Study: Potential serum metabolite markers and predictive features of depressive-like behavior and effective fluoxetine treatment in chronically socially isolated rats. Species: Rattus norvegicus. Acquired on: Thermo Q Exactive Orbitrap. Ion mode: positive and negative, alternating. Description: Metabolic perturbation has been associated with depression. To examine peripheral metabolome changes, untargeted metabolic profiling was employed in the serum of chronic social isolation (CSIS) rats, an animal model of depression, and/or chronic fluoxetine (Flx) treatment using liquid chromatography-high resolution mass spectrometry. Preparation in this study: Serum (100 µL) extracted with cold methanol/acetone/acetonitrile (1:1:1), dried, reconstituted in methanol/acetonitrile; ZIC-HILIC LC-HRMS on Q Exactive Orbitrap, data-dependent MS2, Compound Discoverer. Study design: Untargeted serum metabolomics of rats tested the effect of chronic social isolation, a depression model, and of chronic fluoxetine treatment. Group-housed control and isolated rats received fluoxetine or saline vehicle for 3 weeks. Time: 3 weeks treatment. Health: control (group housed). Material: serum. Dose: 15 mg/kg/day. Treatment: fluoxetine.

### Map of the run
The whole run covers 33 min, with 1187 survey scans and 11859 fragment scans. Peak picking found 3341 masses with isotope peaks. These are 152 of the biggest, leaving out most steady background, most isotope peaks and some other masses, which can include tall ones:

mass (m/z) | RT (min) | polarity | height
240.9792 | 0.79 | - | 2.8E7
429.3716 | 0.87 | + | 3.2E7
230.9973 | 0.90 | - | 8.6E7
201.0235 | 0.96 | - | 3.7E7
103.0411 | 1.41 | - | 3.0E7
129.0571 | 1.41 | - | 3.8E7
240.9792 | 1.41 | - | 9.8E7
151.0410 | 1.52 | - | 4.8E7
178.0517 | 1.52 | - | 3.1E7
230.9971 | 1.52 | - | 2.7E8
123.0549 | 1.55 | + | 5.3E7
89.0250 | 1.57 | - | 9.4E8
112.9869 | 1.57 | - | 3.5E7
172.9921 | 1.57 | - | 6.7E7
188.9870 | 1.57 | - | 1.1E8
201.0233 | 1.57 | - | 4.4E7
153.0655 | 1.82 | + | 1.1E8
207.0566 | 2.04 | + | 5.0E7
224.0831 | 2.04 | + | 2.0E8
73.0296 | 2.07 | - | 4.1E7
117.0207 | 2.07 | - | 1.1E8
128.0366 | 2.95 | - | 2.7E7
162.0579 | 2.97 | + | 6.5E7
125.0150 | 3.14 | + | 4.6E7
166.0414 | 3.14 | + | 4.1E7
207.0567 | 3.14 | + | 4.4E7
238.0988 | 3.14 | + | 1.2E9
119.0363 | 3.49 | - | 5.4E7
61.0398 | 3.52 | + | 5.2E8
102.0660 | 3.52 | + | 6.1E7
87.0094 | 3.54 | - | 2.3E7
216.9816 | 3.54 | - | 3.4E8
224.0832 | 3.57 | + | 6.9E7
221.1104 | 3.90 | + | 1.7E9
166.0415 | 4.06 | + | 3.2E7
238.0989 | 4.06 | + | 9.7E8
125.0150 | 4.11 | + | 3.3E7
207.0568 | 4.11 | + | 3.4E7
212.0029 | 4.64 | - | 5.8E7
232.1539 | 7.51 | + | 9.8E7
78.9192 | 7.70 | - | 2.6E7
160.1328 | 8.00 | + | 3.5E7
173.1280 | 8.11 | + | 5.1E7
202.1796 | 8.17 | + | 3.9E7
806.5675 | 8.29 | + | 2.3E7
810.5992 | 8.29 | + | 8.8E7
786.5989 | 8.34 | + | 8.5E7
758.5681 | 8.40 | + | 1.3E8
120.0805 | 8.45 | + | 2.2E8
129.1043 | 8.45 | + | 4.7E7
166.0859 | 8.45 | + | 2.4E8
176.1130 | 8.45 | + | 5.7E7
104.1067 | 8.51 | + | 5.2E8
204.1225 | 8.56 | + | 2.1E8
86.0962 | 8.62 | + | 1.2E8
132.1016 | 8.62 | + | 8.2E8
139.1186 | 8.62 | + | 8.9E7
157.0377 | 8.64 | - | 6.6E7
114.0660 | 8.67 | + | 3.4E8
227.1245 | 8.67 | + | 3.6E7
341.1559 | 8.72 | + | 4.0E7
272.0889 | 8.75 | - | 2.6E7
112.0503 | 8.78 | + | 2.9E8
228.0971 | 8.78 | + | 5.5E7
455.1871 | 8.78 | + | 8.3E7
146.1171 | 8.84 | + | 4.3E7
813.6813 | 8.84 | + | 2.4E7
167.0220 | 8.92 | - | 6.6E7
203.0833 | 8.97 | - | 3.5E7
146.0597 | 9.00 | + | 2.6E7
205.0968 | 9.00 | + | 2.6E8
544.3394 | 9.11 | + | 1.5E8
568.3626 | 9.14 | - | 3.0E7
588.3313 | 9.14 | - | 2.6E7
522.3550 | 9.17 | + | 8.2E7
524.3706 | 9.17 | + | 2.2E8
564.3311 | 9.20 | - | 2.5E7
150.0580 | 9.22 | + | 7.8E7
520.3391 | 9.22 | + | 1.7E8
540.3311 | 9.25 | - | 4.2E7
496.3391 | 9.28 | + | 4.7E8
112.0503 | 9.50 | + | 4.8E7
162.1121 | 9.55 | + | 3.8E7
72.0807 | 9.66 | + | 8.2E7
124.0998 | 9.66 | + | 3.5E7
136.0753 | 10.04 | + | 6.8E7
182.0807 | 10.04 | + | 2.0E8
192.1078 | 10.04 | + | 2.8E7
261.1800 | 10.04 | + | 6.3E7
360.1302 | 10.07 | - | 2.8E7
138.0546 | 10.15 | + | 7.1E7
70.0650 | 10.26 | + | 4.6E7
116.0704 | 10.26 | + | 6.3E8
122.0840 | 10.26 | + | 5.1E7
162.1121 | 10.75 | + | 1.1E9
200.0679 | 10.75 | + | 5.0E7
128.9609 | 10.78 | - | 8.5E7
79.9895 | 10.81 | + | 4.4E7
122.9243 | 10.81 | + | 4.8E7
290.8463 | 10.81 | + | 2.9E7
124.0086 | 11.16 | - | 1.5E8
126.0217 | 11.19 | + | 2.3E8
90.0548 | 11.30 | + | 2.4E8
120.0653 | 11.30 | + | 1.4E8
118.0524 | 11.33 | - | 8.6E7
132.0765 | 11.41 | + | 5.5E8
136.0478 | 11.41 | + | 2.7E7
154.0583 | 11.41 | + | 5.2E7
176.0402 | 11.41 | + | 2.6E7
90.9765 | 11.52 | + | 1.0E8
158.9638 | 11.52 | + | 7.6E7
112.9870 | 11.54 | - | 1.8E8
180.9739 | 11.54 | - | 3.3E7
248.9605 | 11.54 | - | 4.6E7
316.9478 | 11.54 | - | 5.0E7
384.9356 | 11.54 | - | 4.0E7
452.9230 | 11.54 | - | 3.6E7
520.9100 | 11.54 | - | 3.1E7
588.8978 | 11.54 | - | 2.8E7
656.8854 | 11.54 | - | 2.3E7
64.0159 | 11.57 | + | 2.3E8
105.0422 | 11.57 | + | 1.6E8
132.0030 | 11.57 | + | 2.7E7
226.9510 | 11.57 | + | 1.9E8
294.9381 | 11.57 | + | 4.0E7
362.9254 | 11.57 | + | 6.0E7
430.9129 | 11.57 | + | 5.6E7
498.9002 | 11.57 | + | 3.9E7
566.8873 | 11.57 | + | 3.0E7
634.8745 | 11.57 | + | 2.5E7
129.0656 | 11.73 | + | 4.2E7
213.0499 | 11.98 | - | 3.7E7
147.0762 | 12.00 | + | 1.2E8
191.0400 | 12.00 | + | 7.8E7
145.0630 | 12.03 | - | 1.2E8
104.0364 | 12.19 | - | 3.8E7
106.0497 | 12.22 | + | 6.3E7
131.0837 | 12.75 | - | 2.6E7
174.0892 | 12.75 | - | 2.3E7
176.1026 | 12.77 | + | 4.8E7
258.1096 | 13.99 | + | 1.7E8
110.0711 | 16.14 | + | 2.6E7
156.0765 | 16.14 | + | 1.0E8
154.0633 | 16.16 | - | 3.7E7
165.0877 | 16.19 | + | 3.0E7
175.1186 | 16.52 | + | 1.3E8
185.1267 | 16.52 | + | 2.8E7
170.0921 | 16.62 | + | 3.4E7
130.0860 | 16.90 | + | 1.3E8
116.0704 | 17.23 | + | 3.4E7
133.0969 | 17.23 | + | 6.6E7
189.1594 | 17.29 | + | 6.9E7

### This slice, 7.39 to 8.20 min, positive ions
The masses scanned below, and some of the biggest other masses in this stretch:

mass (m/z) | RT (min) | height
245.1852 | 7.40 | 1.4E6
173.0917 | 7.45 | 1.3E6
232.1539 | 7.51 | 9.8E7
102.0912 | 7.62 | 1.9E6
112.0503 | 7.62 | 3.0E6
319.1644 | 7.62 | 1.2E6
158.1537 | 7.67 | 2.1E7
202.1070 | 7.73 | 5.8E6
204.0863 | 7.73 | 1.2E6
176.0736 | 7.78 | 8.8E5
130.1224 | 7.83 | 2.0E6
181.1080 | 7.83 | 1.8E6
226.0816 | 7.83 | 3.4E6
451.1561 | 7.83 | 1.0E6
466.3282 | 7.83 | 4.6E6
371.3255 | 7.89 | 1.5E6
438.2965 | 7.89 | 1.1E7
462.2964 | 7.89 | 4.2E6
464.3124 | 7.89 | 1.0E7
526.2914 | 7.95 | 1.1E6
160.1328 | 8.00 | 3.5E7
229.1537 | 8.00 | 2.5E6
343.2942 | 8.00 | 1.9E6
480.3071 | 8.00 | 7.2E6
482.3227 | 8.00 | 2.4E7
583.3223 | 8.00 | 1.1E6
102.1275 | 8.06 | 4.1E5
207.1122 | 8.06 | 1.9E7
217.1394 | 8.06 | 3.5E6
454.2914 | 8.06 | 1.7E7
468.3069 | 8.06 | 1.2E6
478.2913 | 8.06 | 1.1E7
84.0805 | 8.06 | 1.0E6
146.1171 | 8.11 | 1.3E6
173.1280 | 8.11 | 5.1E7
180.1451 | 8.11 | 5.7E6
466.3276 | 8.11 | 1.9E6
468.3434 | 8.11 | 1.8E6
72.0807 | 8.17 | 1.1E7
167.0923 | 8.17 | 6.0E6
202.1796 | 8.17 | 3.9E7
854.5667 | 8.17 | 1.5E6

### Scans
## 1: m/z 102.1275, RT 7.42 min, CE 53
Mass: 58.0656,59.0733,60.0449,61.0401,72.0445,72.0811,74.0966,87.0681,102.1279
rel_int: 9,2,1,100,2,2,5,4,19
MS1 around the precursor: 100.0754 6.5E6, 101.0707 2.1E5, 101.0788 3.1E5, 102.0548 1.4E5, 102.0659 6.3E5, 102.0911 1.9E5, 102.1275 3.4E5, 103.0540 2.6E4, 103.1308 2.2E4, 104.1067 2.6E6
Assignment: Ion formula C6H16N+; adduct and structure open. Some main peaks are unassigned, so the spectrum may be mixed. The spectrum may be mixed.

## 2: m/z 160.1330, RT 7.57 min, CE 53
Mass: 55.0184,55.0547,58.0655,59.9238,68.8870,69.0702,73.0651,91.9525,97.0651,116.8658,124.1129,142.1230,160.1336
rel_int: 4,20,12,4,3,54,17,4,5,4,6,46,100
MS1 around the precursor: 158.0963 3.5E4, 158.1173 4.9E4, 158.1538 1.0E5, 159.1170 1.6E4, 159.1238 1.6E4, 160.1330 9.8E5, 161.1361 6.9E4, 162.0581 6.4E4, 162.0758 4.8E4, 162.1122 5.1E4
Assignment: Ion formula C8H18NO2+; adduct and structure open. (p = 1.00). Likely class: Fatty Acyls.
Fragment ions: 55.0184: C3H3O+; 55.0547: C4H7+; 58.0655: C3H8N+; 69.0702: C5H9+ loss of C3H9NO2; 73.0651: C4H9O+ loss of C4H9NO; 97.0651: C6H9O+; 124.1129: C8H14N+ loss of 2 H2O; 142.1230: C8H16NO+ loss of H2O; 160.1336: C8H18NO2+ (precursor)

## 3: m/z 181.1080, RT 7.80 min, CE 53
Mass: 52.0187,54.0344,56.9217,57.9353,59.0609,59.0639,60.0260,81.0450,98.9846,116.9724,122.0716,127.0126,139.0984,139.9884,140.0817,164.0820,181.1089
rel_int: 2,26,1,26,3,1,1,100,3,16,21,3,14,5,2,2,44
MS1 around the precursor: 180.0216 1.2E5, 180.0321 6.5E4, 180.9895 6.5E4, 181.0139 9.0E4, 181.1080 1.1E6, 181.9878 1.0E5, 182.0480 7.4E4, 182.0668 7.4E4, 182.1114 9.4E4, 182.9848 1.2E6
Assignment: Ion formula C8H13N4O+; adduct and structure open. (p = 0.99). Likely class: Diazines.
Fragment ions: 54.0344: C3H4N+; 81.0450: C4H5N2+; 122.0716: C6H8N3+ loss of C2H5NO; 139.0984: C6H11N4+ loss of C2H2O; 181.1089: C8H13N4O+ (precursor)

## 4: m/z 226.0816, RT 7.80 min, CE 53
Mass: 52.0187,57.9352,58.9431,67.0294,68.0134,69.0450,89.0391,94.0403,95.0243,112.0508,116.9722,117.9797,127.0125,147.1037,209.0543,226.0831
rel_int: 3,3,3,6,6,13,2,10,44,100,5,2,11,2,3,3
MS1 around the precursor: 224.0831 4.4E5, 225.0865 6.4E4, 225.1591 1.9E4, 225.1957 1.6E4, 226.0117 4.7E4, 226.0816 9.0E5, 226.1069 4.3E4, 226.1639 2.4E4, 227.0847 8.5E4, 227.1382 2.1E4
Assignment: Ion formula C9H12N3O4+; adduct and structure open. (p = 1.00). Likely class: Diazines.
Possible structures for C9H11N3O4 [M+H]+ (probability): 3'-deoxy-3',4'-didehydro-cytidine, Nc1ccn(C2OC(CO)=CC2O)c(=O)n1: 16%; Ancitabine, N=c1ccn2c(n1)OC1C(O)C(CO)OC12: 15%; Nc1ccn(C2CC(O)C(C=O)O2)c(=O)n1: 11%; not listed: 58%
Fragment ions: 67.0294: C3H3N2+; 68.0134: C3H2NO+; 69.0450: C3H5N2+; 94.0403: C4H4N3+; 95.0243: C4H3N2O+; 112.0508: C4H6N3O+; 226.0831: C9H12N3O4+ (precursor)

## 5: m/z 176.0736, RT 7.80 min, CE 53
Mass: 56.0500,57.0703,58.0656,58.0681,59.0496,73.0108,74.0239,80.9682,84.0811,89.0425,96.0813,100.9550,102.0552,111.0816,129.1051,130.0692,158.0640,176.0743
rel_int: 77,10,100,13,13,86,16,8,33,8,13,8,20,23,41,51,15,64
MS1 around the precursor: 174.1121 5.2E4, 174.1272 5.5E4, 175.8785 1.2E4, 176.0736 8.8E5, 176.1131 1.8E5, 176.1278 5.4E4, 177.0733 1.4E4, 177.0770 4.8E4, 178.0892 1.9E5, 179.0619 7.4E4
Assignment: Ion formula C7H14NO2S+; adduct and structure open. (p = 1.00). Likely class: Carboxylic acids and derivatives.
Fragment ions: 56.0500: C3H6N+; 57.0703: C4H9+; 58.0656: C3H8N+; 59.0496: C3H7O+; 73.0108: C3H5S+; 74.0239: C2H4NO2+; 84.0811: C5H10N+ loss of C2H4O2S; 89.0425: C4H9S+ loss of C3H5NO2; 96.0813: C6H10N+ loss of CH4O2S; 102.0552: C4H8NO2+ loss of C3H6S; 111.0816: C7H11O+ loss of H3NOS; 130.0692: C6H12NS+ loss of CH2O2; 158.0640: C7H12NOS+ loss of H2O; 176.0743: C7H14NO2S+ (precursor)

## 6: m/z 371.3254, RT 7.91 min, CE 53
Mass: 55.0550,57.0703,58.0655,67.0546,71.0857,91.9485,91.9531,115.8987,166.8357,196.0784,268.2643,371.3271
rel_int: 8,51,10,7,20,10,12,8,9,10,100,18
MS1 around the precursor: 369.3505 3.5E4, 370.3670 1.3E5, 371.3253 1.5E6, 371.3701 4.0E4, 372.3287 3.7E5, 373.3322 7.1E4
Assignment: Ion formula C21H43N2O3+; adduct and structure open. (p = 1.00). Likely class: Carboxylic acids and derivatives.
Fragment ions: 55.0550: C4H7+; 57.0703: C4H9+; 58.0655: C3H8N+; 67.0546: C5H7+; 71.0857: C5H11+; 268.2643: C17H34NO+; 371.3271: C21H43N2O3+ (precursor)

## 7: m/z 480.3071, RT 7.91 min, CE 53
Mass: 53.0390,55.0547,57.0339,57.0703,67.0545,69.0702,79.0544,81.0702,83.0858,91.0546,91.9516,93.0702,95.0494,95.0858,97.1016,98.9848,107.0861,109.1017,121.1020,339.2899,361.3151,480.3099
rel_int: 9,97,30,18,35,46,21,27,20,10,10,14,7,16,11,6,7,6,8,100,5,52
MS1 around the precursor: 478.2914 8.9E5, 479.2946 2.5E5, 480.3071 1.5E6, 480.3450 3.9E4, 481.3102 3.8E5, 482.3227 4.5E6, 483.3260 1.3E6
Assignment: Level 3: LPE 18:1 | C23H46NO7P | [M+H]+.
Fragment ions: 53.0390: C4H5+; 55.0547: C4H7+; 57.0339: C3H5O+; 57.0703: C4H9+; 67.0545: C5H7+; 69.0702: C5H9+; 79.0544: C6H7+; 81.0702: C6H9+; 83.0858: C6H11+; 91.0546: C7H7+; 93.0702: C7H9+; 95.0494: C6H7O+; 95.0858: C7H11+; 97.1016: C7H13+; 98.9848: H4O4P+; 107.0861: C8H11+; 109.1017: C8H13+; 121.1020: C9H13+; 339.2899: C21H39O3+; 480.3099: C23H47NO7P+ (precursor)

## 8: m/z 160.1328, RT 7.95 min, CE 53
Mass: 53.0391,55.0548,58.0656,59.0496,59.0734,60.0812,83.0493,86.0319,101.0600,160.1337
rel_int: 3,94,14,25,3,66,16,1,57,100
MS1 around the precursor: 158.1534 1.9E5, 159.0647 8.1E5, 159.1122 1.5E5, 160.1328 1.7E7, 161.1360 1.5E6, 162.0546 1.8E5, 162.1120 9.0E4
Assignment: Ion formula C8H18NO2+; adduct and structure open. (p = 1.00).
Fragment ions: 55.0548: C4H7+; 58.0656: C3H8N+; 59.0496: C3H7O+; 60.0812: C3H10N+; 83.0493: C5H7O+; 101.0600: C5H9O2+ loss of C3H9N; 160.1337: C8H18NO2+ (precursor)

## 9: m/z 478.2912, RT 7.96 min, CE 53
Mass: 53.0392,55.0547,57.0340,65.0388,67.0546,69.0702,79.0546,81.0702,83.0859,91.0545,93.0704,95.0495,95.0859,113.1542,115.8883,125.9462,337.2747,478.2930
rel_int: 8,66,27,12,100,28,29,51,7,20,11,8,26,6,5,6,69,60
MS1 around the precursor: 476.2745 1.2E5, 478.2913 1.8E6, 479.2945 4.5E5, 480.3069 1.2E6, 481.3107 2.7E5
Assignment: Level 3: LPE 18:2 | C23H44NO7P | [M+H]+.
Fragment ions: 53.0392: C4H5+; 55.0547: C4H7+; 57.0340: C3H5O+; 65.0388: C5H5+; 67.0546: C5H7+; 69.0702: C5H9+; 79.0546: C6H7+; 81.0702: C6H9+; 83.0859: C6H11+; 91.0545: C7H7+; 93.0704: C7H9+; 95.0495: C6H7O+; 95.0859: C7H11+; 337.2747: C21H37O3+; 478.2930: C23H45NO7P+ (precursor)

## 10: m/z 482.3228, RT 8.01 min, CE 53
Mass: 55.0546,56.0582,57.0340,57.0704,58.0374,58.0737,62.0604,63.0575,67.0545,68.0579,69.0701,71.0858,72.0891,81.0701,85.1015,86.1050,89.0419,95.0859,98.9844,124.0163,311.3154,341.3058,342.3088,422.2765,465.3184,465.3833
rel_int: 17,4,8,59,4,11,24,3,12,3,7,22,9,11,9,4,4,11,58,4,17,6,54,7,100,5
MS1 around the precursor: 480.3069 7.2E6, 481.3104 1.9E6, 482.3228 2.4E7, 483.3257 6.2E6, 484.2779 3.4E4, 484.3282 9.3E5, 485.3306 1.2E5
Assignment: Ion formula C23H49NO7P+; adduct and structure open. (p = 0.98). Likely class: Glycerophospholipids.
Fragment ions: 55.0546: C4H7+; 57.0340: C3H5O+; 57.0704: C4H9+; 62.0604: C2H8NO+; 67.0545: C5H7+; 69.0701: C5H9+; 71.0858: C5H11+; 81.0701: C6H9+; 85.1015: C6H13+; 95.0859: C7H11+; 98.9844: H4O4P+; 124.0163: C2H7NO3P+; 341.3058: C21H41O3+

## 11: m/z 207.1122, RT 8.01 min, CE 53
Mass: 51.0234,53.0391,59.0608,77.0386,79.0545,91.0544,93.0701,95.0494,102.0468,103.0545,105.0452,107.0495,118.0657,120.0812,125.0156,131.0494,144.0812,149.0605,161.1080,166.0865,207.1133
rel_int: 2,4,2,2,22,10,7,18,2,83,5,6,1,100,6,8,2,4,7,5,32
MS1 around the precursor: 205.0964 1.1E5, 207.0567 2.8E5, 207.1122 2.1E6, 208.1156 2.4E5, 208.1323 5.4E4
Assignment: Ion C11H15N2O2+, likely [M+H]+ of C11H14N2O2; structure open. (p = 1.00). Likely class: Carboxylic acids and derivatives.
Possible structures for C11H14N2O2 [M+H]+ (probability): CC(N)=NC(Cc1ccccc1)C(=O)O (in silico): 17%; not listed: 83%
Fragment ions: 79.0545: C6H7+; 91.0544: C7H7+; 93.0701: C7H9+; 95.0494: C6H7O+; 103.0545: C8H7+; 105.0452: C6H5N2+; 107.0495: C7H7O+; 120.0812: C8H10N+ loss of C3H5NO2; 131.0494: C9H7O+ loss of C2H8N2O; 161.1080: C10H13N2+ loss of CH2O2; 166.0865: C9H12NO2+ loss of C2H3N; 207.1133: C11H15N2O2+ (precursor)

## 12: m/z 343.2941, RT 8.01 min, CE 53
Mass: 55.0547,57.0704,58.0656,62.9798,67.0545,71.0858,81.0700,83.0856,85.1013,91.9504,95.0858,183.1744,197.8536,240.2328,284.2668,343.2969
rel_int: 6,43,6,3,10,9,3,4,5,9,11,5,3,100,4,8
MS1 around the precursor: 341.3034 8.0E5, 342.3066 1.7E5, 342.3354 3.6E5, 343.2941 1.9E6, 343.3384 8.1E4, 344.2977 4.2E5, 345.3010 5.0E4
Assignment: [M+H]+, C19H38N2O3, CCCCCCCCCCCC(=O)NCCC[N+](C)(C)CC(=O)[O-], Lauramidopropyl betaine [level 2] Branching and double-bond position are not determined by this spectrum. Belongs to Carboxylic acids and derivatives.
Fragment ions: 57.0704: C4H9+; 58.0656: C3H8N+; 67.0545: C5H7+; 71.0858: C5H11+; 81.0700: C6H9+; 83.0856: C6H11+; 85.1013: C6H13+; 95.0858: C7H11+; 183.1744: C12H23O+; 240.2328: C15H30NO+; 343.2969: C19H39N2O3+ (precursor)

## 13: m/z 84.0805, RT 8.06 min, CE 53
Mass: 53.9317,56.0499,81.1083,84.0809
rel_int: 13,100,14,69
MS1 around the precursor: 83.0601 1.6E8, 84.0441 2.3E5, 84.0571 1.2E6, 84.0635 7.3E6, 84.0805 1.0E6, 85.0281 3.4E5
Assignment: Ion formula C5H10N+; adduct and structure open. May be an in-source fragment. (p = 1.00).
Fragment ions: 56.0499: C3H6N+ loss of C2H4; 84.0809: C5H10N+ (precursor)

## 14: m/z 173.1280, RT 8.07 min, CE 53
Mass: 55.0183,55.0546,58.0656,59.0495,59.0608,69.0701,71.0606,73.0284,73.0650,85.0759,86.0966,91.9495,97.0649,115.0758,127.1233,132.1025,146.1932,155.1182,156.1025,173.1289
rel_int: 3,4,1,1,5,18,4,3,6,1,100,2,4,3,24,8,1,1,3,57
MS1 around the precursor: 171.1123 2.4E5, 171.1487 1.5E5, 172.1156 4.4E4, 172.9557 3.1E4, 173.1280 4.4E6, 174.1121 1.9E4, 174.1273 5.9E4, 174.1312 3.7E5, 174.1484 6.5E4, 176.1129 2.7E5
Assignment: Ion C8H17N2O2+, likely [M+H]+ of C8H16N2O2; structure open. (p = 0.99). Likely class: Carboxylic acids and derivatives.
Possible structures for C8H16N2O2 [M+H]+ (probability): CC(N)=NC(CC(C)C)C(=O)O (in silico): 13%; not listed: 87%
Fragment ions: 59.0608: C2H7N2+; 69.0701: C5H9+; 71.0606: C3H7N2+; 73.0650: C4H9O+; 86.0966: C5H12N+ loss of C3H5NO2; 127.1233: C7H15N2+ loss of CH2O2; 132.1025: C6H14NO2+ loss of C2H3N; 173.1289: C8H17N2O2+ (precursor)

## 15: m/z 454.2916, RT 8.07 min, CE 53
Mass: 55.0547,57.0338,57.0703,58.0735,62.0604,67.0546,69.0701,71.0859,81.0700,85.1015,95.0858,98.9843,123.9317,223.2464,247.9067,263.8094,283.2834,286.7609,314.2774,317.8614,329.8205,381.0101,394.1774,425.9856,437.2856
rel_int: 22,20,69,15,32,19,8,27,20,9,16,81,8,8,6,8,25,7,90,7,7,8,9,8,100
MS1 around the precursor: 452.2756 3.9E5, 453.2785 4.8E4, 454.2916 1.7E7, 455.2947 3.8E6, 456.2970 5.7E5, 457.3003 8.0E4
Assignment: Ion formula C21H45NO7P+; adduct and structure open. (p = 0.97). Likely class: Glycerophospholipids.
Fragment ions: 55.0547: C4H7+; 57.0338: C3H5O+; 57.0703: C4H9+; 62.0604: C2H8NO+; 67.0546: C5H7+; 69.0701: C5H9+; 71.0859: C5H11+; 81.0700: C6H9+; 85.1015: C6H13+; 95.0858: C7H11+; 98.9843: H4O4P+

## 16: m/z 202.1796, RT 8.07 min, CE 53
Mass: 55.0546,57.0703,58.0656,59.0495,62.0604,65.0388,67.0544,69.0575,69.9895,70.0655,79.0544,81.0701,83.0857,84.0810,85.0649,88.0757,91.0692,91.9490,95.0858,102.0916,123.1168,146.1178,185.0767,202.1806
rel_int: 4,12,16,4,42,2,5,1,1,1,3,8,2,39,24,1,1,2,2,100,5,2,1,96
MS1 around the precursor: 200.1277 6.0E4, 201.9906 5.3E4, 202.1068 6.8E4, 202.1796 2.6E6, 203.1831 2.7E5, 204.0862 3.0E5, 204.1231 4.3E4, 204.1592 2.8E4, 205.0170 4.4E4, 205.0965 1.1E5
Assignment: [M+H]+ of 4-Hydroxy-1-(2-hydroxyethyl)-2,2,6,6-tetramethylpiperidine (C11H23NO2); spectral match. CC1(C)CC(O)CC(C)(C)N1CCO.
Fragment ions: 55.0546: C4H7+; 57.0703: C4H9+; 58.0656: C3H8N+; 59.0495: C3H7O+; 62.0604: C2H8NO+; 67.0544: C5H7+; 81.0701: C6H9+; 83.0857: C6H11+; 84.0810: C5H10N+ tetrahydropyridinium (piperidine type); 85.0649: C5H9O+; 88.0757: C4H10NO+; 95.0858: C7H11+; 102.0916: C5H12NO+; 123.1168: C9H15+; 146.1178: C7H16NO2+ loss of C4H8; 202.1806: C11H24NO2+ (precursor)

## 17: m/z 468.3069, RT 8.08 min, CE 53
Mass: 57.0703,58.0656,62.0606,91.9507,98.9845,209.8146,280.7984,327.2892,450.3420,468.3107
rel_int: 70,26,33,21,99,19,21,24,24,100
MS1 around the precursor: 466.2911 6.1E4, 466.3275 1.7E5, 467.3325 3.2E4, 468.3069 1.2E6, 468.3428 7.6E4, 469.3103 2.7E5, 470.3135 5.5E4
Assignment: Ion formula C22H47NO7P+; adduct and structure open. (p = 0.97). Likely class: Glycerophospholipids.
Fragment ions: 57.0703: C4H9+; 58.0656: C3H8N+; 62.0606: C2H8NO+; 98.9845: H4O4P+; 327.2892: C20H39O3+; 468.3107: C22H47NO7P+ (precursor)

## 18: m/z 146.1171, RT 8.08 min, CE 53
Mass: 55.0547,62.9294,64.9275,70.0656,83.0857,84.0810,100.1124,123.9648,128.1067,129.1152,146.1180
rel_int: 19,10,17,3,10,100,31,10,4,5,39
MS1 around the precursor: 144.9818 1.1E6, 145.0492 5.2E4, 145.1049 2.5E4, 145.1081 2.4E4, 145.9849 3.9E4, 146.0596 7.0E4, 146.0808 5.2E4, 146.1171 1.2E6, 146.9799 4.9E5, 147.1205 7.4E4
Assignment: Ion formula C7H16NO2+; adduct and structure open. (p = 1.00). Likely class: Carboxylic acids and derivatives.
Fragment ions: 55.0547: C4H7+ loss of C3H9NO2; 83.0857: C6H11+ loss of CH5NO2; 84.0810: C5H10N+ loss of C2H6O2; 100.1124: C6H14N+ loss of CH2O2; 146.1180: C7H16NO2+ (precursor)

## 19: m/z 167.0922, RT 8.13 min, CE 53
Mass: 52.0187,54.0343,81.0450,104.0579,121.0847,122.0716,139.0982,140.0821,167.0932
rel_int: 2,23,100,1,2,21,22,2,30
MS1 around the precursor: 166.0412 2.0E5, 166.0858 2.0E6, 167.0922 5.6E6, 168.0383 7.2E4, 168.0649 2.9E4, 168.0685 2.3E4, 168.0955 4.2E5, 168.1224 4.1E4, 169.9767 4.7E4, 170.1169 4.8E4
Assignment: Ion formula C7H11N4O+; adduct and structure open. (p = 0.99). Likely class: Diazines.
Fragment ions: 54.0343: C3H4N+; 81.0450: C4H5N2+ loss of C3H6N2O; 122.0716: C6H8N3+ loss of CH3NO; 139.0982: C6H11N4+ loss of CO; 167.0932: C7H11N4O+ (precursor)

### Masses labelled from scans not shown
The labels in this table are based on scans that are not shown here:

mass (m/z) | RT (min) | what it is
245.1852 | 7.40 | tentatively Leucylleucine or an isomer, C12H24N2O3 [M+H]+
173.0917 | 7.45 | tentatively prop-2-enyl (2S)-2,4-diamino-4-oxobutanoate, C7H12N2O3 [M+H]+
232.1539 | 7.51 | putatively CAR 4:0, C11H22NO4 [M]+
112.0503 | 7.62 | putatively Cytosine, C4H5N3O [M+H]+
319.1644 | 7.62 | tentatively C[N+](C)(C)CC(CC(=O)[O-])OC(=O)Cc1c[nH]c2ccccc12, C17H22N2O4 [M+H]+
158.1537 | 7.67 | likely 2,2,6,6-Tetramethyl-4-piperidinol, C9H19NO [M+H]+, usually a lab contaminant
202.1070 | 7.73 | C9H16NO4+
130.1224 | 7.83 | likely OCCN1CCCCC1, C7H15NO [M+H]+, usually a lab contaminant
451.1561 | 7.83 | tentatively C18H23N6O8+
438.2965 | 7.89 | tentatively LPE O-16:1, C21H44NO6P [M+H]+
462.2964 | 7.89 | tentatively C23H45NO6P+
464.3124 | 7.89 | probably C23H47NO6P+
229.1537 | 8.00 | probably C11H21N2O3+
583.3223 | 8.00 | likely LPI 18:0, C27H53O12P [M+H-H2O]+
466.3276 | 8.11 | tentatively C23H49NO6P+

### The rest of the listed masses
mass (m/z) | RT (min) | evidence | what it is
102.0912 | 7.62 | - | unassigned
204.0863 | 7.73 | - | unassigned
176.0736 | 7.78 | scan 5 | C7H14NO2S+
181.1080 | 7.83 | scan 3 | C8H13N4O+
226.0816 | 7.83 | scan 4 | C9H12N3O4+
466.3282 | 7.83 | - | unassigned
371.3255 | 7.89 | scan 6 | C21H43N2O3+
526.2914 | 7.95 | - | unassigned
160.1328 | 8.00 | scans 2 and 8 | C8H18NO2+
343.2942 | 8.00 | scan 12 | putatively Lauramidopropyl betaine or an isomer, C19H38N2O3 [M+H]+, usually a lab contaminant
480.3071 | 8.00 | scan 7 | LPE 18:1, C23H46NO7P [M+H]+
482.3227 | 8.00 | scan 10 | C23H49NO7P+
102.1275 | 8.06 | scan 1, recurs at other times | probably C6H16N+ (the spectrum may be mixed) (perhaps background, or a peak's tail)
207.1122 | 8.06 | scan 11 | probably C11H14N2O2 [M+H]+
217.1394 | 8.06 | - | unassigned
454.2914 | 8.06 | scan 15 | C21H45NO7P+
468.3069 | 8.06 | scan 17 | C22H47NO7P+
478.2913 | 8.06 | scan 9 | LPE 18:2, C23H44NO7P [M+H]+
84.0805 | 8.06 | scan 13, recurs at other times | C5H10N+ (perhaps background, or a peak's tail)
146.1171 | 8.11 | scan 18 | C7H16NO2+
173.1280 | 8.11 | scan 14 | probably C8H16N2O2 [M+H]+
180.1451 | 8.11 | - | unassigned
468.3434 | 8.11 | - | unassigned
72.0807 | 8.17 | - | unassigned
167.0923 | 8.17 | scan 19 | C7H11N4O+
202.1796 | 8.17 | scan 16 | putatively 4-Hydroxy-1-(2-hydroxyethyl)-2,2,6,6-tetramethylpiperidine, C11H23NO2 [M+H]+, usually a lab contaminant
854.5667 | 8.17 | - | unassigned